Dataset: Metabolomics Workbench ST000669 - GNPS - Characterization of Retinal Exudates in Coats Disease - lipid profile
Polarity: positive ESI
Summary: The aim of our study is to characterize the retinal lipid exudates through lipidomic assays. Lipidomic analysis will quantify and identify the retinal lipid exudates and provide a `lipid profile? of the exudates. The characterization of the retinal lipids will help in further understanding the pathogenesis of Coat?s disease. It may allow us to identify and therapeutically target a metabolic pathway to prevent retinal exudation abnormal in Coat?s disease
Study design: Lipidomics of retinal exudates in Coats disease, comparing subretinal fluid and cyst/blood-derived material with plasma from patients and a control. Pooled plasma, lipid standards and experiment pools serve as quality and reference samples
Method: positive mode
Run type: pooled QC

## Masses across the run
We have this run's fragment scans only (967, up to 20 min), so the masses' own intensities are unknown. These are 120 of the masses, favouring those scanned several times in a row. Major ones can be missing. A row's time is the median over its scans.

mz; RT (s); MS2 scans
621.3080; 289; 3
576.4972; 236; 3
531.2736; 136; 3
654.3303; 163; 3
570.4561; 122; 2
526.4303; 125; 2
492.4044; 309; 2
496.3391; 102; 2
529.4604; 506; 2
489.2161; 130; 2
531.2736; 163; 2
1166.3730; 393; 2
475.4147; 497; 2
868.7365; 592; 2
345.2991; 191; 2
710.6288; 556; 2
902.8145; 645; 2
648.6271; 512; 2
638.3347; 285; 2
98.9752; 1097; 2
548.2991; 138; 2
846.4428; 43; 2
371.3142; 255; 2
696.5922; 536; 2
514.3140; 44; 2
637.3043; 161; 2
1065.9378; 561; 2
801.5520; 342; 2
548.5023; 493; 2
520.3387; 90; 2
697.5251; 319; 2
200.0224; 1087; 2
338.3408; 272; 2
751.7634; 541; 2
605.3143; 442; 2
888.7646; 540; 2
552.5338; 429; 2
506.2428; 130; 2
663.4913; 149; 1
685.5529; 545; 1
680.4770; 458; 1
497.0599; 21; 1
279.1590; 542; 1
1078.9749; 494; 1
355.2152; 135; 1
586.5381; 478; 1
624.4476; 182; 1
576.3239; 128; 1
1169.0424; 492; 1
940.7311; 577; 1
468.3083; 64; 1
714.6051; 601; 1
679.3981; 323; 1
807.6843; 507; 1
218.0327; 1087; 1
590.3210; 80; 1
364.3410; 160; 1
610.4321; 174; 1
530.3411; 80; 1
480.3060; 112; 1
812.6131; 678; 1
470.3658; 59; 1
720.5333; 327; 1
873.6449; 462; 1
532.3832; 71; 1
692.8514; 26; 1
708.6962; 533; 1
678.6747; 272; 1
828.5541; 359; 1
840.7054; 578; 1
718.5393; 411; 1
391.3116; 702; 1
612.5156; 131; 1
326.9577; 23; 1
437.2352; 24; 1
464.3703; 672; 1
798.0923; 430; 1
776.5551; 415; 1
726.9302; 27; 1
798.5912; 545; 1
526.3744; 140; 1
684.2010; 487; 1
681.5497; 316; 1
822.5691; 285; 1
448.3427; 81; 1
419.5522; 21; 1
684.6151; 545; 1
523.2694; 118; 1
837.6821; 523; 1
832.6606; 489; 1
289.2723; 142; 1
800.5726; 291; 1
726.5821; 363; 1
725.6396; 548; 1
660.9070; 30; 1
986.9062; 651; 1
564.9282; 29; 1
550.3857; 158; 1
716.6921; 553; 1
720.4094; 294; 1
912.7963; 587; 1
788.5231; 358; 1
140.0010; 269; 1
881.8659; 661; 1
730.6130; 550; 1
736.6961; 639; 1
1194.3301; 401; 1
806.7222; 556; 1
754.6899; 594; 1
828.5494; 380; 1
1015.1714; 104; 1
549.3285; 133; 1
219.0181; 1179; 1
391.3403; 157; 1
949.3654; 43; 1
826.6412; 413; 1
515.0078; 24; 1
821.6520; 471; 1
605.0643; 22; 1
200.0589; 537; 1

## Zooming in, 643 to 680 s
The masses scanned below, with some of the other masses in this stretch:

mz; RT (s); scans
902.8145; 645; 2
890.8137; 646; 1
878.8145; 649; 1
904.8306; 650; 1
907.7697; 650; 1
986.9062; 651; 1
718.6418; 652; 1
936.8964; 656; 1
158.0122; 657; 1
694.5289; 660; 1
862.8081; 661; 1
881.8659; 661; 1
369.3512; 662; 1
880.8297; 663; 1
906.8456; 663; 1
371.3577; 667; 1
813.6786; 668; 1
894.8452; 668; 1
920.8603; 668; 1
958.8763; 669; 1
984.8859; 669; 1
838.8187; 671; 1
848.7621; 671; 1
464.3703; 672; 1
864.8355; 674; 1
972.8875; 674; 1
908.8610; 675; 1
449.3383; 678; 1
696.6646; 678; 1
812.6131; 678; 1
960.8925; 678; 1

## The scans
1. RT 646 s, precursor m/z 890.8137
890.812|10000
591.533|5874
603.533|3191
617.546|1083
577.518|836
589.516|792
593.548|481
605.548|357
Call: triacylglycerol; TG 53:2; C56H104O6; [M+NH4]+. Sum composition; the individual chains are not resolved.
Fragment ions:
  577.518 = C37H69O4+
  589.516 = C38H69O4+
  591.533 = C38H71O4+
  593.548 = C38H73O4+
  603.533 = C39H71O4+
  605.548 = C39H73O4+
  617.546 = C40H73O4+
  890.812 = C56H108NO6+ precursor

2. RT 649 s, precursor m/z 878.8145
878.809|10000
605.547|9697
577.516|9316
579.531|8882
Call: triacylglycerol; TG 52:1; C55H104O6; [M+NH4]+.
Fragment ions:
  577.516 = C37H69O4+
  579.531 = C37H71O4+
  605.547 = C39H73O4+
  878.809 = C55H108NO6+ precursor

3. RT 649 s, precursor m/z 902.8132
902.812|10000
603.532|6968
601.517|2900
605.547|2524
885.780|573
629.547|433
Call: Lipid: TG 54:3 (C57H104O6, [M+NH4]+).
Fragment ions:
  601.517 = C39H69O4+
  603.532 = C39H71O4+
  605.547 = C39H73O4+
  629.547 = C41H73O4+
  902.812 = C57H108NO6+ precursor

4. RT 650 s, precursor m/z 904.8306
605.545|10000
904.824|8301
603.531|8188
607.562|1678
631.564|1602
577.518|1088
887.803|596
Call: [M+NH4]+ of TG 54:2, C57H106O6 (rule-based lipid annotation).
Fragment ions:
  577.518 = C37H69O4+
  603.531 = C39H71O4+
  605.545 = C39H73O4+
  607.562 = C39H75O4+
  631.564 = C41H75O4+
  887.803 = C57H107O6+
  904.824 = C57H110NO6+ precursor

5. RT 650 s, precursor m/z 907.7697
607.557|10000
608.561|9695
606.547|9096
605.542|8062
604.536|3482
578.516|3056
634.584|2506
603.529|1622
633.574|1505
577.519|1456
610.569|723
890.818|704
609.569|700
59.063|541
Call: Composition C57H104NaO6+; not identified further. Another ion of the same compound would help confirm this.

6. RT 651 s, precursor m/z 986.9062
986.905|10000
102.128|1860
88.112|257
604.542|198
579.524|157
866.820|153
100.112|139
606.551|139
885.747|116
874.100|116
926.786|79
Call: Tentative composition C63H120NO6+. Estimated probability 0.80.
Fragment ions:
  604.542 = C39H72O4+•
  866.820 = C54H108NO6+
  986.905 = C63H120NO6+ precursor

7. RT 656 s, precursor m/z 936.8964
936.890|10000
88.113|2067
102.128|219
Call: Tentative composition C59H118NO6+. This scan alone may not settle the call. Estimated probability 0.69.

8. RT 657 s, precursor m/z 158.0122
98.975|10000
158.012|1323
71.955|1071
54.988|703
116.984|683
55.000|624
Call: Reads as inorganic or metal-containing ion. Estimated probability 0.80.

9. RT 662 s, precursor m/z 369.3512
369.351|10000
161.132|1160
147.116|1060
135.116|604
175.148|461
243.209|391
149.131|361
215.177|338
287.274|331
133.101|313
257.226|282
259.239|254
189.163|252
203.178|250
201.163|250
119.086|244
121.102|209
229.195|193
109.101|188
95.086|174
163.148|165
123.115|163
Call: Composition C27H45+; not identified further. Estimated probability 1.00.
Fragment ions:
  95.086 = C7H11+
  109.101 = C8H13+
  119.086 = C9H11+
  121.102 = C9H13+
  133.101 = C10H13+
  135.116 = C10H15+
  147.116 = C11H15+
  161.132 = C12H17+
  163.148 = C12H19+
  175.148 = C13H19+
  189.163 = C14H21+
  201.163 = C15H21+
  203.178 = C15H23+
  229.195 = C17H25+
  243.209 = C18H27+
  257.226 = C19H29+
  287.274 = C21H35+
  369.351 = C27H45+ precursor

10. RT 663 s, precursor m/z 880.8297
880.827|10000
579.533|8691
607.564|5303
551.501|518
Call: [M+NH4]+ of TG 52:0, C55H106O6 (rule-based lipid annotation).
Fragment ions:
  551.501 = C35H67O4+
  579.533 = C37H71O4+
  607.564 = C39H75O4+
  880.827 = C55H110NO6+ precursor

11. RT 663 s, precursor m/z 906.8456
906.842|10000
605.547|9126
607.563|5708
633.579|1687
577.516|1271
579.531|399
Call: Lipid: TG 54:1 (C57H108O6, [M+NH4]+).
Fragment ions:
  577.516 = C37H69O4+
  579.531 = C37H71O4+
  605.547 = C39H73O4+
  607.563 = C39H75O4+
  633.579 = C41H77O4+
  906.842 = C57H112NO6+ precursor

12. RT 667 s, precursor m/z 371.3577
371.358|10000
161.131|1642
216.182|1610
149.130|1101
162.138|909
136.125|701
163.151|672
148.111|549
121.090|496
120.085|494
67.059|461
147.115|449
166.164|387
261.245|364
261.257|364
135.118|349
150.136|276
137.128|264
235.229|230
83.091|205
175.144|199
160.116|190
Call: Tentative composition C27H45+. What was isolated is the M+2 isotope of that ion.

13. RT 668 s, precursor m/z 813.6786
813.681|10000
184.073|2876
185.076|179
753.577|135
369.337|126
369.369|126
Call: [M+H]+ of SM 42:2;O2, C47H93N2O6P (rule-based lipid annotation). Sum composition; the individual chains are not resolved.
Fragment ions:
  184.073 = C5H15NO4P+
  813.681 = C47H94N2O6P+ precursor

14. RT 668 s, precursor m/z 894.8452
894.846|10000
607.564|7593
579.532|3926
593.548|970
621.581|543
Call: triacylglycerol; TG 53:0; C56H108O6; [M+NH4]+. Sum composition; the individual chains are not resolved.
Fragment ions:
  579.532 = C37H71O4+
  593.548 = C38H73O4+
  607.564 = C39H75O4+
  621.581 = C40H77O4+
  894.846 = C56H112NO6+ precursor

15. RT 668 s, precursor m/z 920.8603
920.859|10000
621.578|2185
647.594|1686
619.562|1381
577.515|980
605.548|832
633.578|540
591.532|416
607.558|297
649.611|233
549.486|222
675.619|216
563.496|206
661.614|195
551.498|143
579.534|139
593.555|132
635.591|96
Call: [M+NH4]+ of TG 55:1, C58H110O6 (rule-based lipid annotation).
Fragment ions:
  549.486 = C35H65O4+
  577.515 = C37H69O4+
  579.534 = C37H71O4+
  591.532 = C38H71O4+
  605.548 = C39H73O4+
  619.562 = C40H75O4+
  621.578 = C40H77O4+
  633.578 = C41H77O4+
  647.594 = C42H79O4+
  649.611 = C42H81O4+
  661.614 = C43H81O4+
  920.859 = C58H114NO6+ precursor

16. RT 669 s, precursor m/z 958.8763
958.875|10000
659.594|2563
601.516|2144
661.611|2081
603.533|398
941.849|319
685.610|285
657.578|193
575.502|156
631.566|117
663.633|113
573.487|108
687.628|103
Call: Level 3: TG 58:3 | C61H112O6 | [M+NH4]+. Only the total of carbons and double bonds is known.
Fragment ions:
  573.487 = C37H65O4+
  575.502 = C37H67O4+
  601.516 = C39H69O4+
  603.533 = C39H71O4+
  631.566 = C41H75O4+
  657.578 = C43H77O4+
  659.594 = C43H79O4+
  661.611 = C43H81O4+
  685.610 = C45H81O4+
  687.628 = C45H83O4+
  941.849 = C61H113O6+
  958.875 = C61H116NO6+ precursor

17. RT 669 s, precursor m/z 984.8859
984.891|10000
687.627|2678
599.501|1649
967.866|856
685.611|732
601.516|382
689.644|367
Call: Likely formula C63H114O6 ([M+NH4]+, ion C63H118NO6+). Estimated probability 1.00. Likely class: Glycerolipids.
Fragment ions:
  599.501 = C39H67O4+
  601.516 = C39H69O4+
  685.611 = C45H81O4+
  687.627 = C45H83O4+
  689.644 = C45H85O4+
  967.866 = C63H115O6+
  984.891 = C63H118NO6+ precursor

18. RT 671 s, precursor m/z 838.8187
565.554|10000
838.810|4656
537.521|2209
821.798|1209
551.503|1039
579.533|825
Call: Tentative composition C53H108NO5+.
Fragment ions:
  537.521 = C35H69O3+
  565.554 = C37H73O3+
  821.798 = C53H105O5+

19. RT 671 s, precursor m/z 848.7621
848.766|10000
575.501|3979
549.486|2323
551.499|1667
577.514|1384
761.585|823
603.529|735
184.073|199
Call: Tentative composition C53H102NO6+.
Fragment ions:
  549.486 = C35H65O4+
  551.499 = C35H67O4+
  575.501 = C37H67O4+
  577.514 = C37H69O4+
  848.766 = C53H102NO6+ precursor

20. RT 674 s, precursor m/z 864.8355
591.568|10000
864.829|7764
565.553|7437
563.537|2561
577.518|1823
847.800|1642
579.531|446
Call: Formula: undetermined. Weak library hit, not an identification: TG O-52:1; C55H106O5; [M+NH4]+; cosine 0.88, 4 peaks.

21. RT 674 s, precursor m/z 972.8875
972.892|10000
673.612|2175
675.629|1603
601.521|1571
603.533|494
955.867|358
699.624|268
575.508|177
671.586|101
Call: Likely formula C62H114O6 ([M+NH4]+, ion C62H118NO6+). Estimated probability 0.99.
Fragment ions:
  601.521 = C39H69O4+
  603.533 = C39H71O4+
  673.612 = C44H81O4+
  675.629 = C44H83O4+
  699.624 = C46H83O4+
  955.867 = C62H115O6+
  972.892 = C62H118NO6+ precursor

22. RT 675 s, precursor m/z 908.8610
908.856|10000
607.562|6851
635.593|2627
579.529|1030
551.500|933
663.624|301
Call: Lipid: TG 54:0 (C57H110O6, [M+NH4]+).
Fragment ions:
  551.500 = C35H67O4+
  607.562 = C39H75O4+
  635.593 = C41H79O4+
  663.624 = C43H83O4+
  908.856 = C57H114NO6+ precursor

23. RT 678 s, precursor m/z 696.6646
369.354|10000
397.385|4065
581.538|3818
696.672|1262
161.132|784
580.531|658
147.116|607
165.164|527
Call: cholesteryl ester; CE 20:1; C47H82O2; [M+NH4]+.
Fragment ions:
  147.116 = C11H15+
  161.132 = C12H17+
  165.164 = C12H21+
  696.672 = C47H86NO2+ precursor

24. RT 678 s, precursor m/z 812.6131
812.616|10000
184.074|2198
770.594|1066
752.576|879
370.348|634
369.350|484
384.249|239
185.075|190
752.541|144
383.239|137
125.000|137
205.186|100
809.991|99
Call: Level 3: PC 38:3 | C46H86NO8P | [M+H]+.
Fragment ions:
  125.000 = C2H6O4P+
  184.074 = C5H15NO4P+
  369.350 = C27H45+
  370.348 = C26H44N+
  384.249 = C17H39NO6P+
  812.616 = C46H87NO8P+ precursor

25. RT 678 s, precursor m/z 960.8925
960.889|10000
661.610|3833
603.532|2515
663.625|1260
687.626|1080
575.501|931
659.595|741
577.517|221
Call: Lipid: TG 58:2 (C61H114O6, [M+NH4]+). Only the total of carbons and double bonds is known.
Fragment ions:
  575.501 = C37H67O4+
  577.517 = C37H69O4+
  603.532 = C39H71O4+
  659.595 = C43H79O4+
  661.610 = C43H81O4+
  663.625 = C43H83O4+
  687.626 = C45H83O4+
  960.889 = C61H118NO6+ precursor

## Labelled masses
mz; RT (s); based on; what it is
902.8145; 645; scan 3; TG 54:3, C57H104O6 [M+NH4]+
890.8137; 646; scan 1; TG 53:2, C56H104O6 [M+NH4]+
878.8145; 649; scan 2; TG 52:1, C55H104O6 [M+NH4]+
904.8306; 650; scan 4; TG 54:2, C57H106O6 [M+NH4]+
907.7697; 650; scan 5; probably C57H104NaO6+
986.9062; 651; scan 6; tentatively C63H120NO6+
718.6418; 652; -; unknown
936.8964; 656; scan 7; tentatively C59H118NO6+
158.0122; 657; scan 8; probably an inorganic or metal-containing ion
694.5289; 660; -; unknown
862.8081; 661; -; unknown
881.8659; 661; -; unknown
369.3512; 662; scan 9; C27H45+
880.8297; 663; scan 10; TG 52:0, C55H106O6 [M+NH4]+
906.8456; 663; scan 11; TG 54:1, C57H108O6 [M+NH4]+
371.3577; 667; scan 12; perhaps an isotope peak of C27H45+
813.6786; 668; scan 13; SM 42:2;O2, C47H93N2O6P [M+H]+
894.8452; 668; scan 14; TG 53:0, C56H108O6 [M+NH4]+
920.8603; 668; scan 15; TG 55:1, C58H110O6 [M+NH4]+
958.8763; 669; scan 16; TG 58:3, C61H112O6 [M+NH4]+
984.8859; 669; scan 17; probably C63H114O6 [M+NH4]+
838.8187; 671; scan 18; tentatively C53H108NO5+
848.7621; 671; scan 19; tentatively C53H102NO6+
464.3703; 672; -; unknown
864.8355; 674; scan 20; unknown
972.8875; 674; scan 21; probably C62H114O6 [M+NH4]+
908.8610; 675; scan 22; TG 54:0, C57H110O6 [M+NH4]+
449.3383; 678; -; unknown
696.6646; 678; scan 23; CE 20:1, C47H82O2 [M+NH4]+
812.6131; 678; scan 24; PC 38:3, C46H86NO8P [M+H]+
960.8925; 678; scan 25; TG 58:2, C61H114O6 [M+NH4]+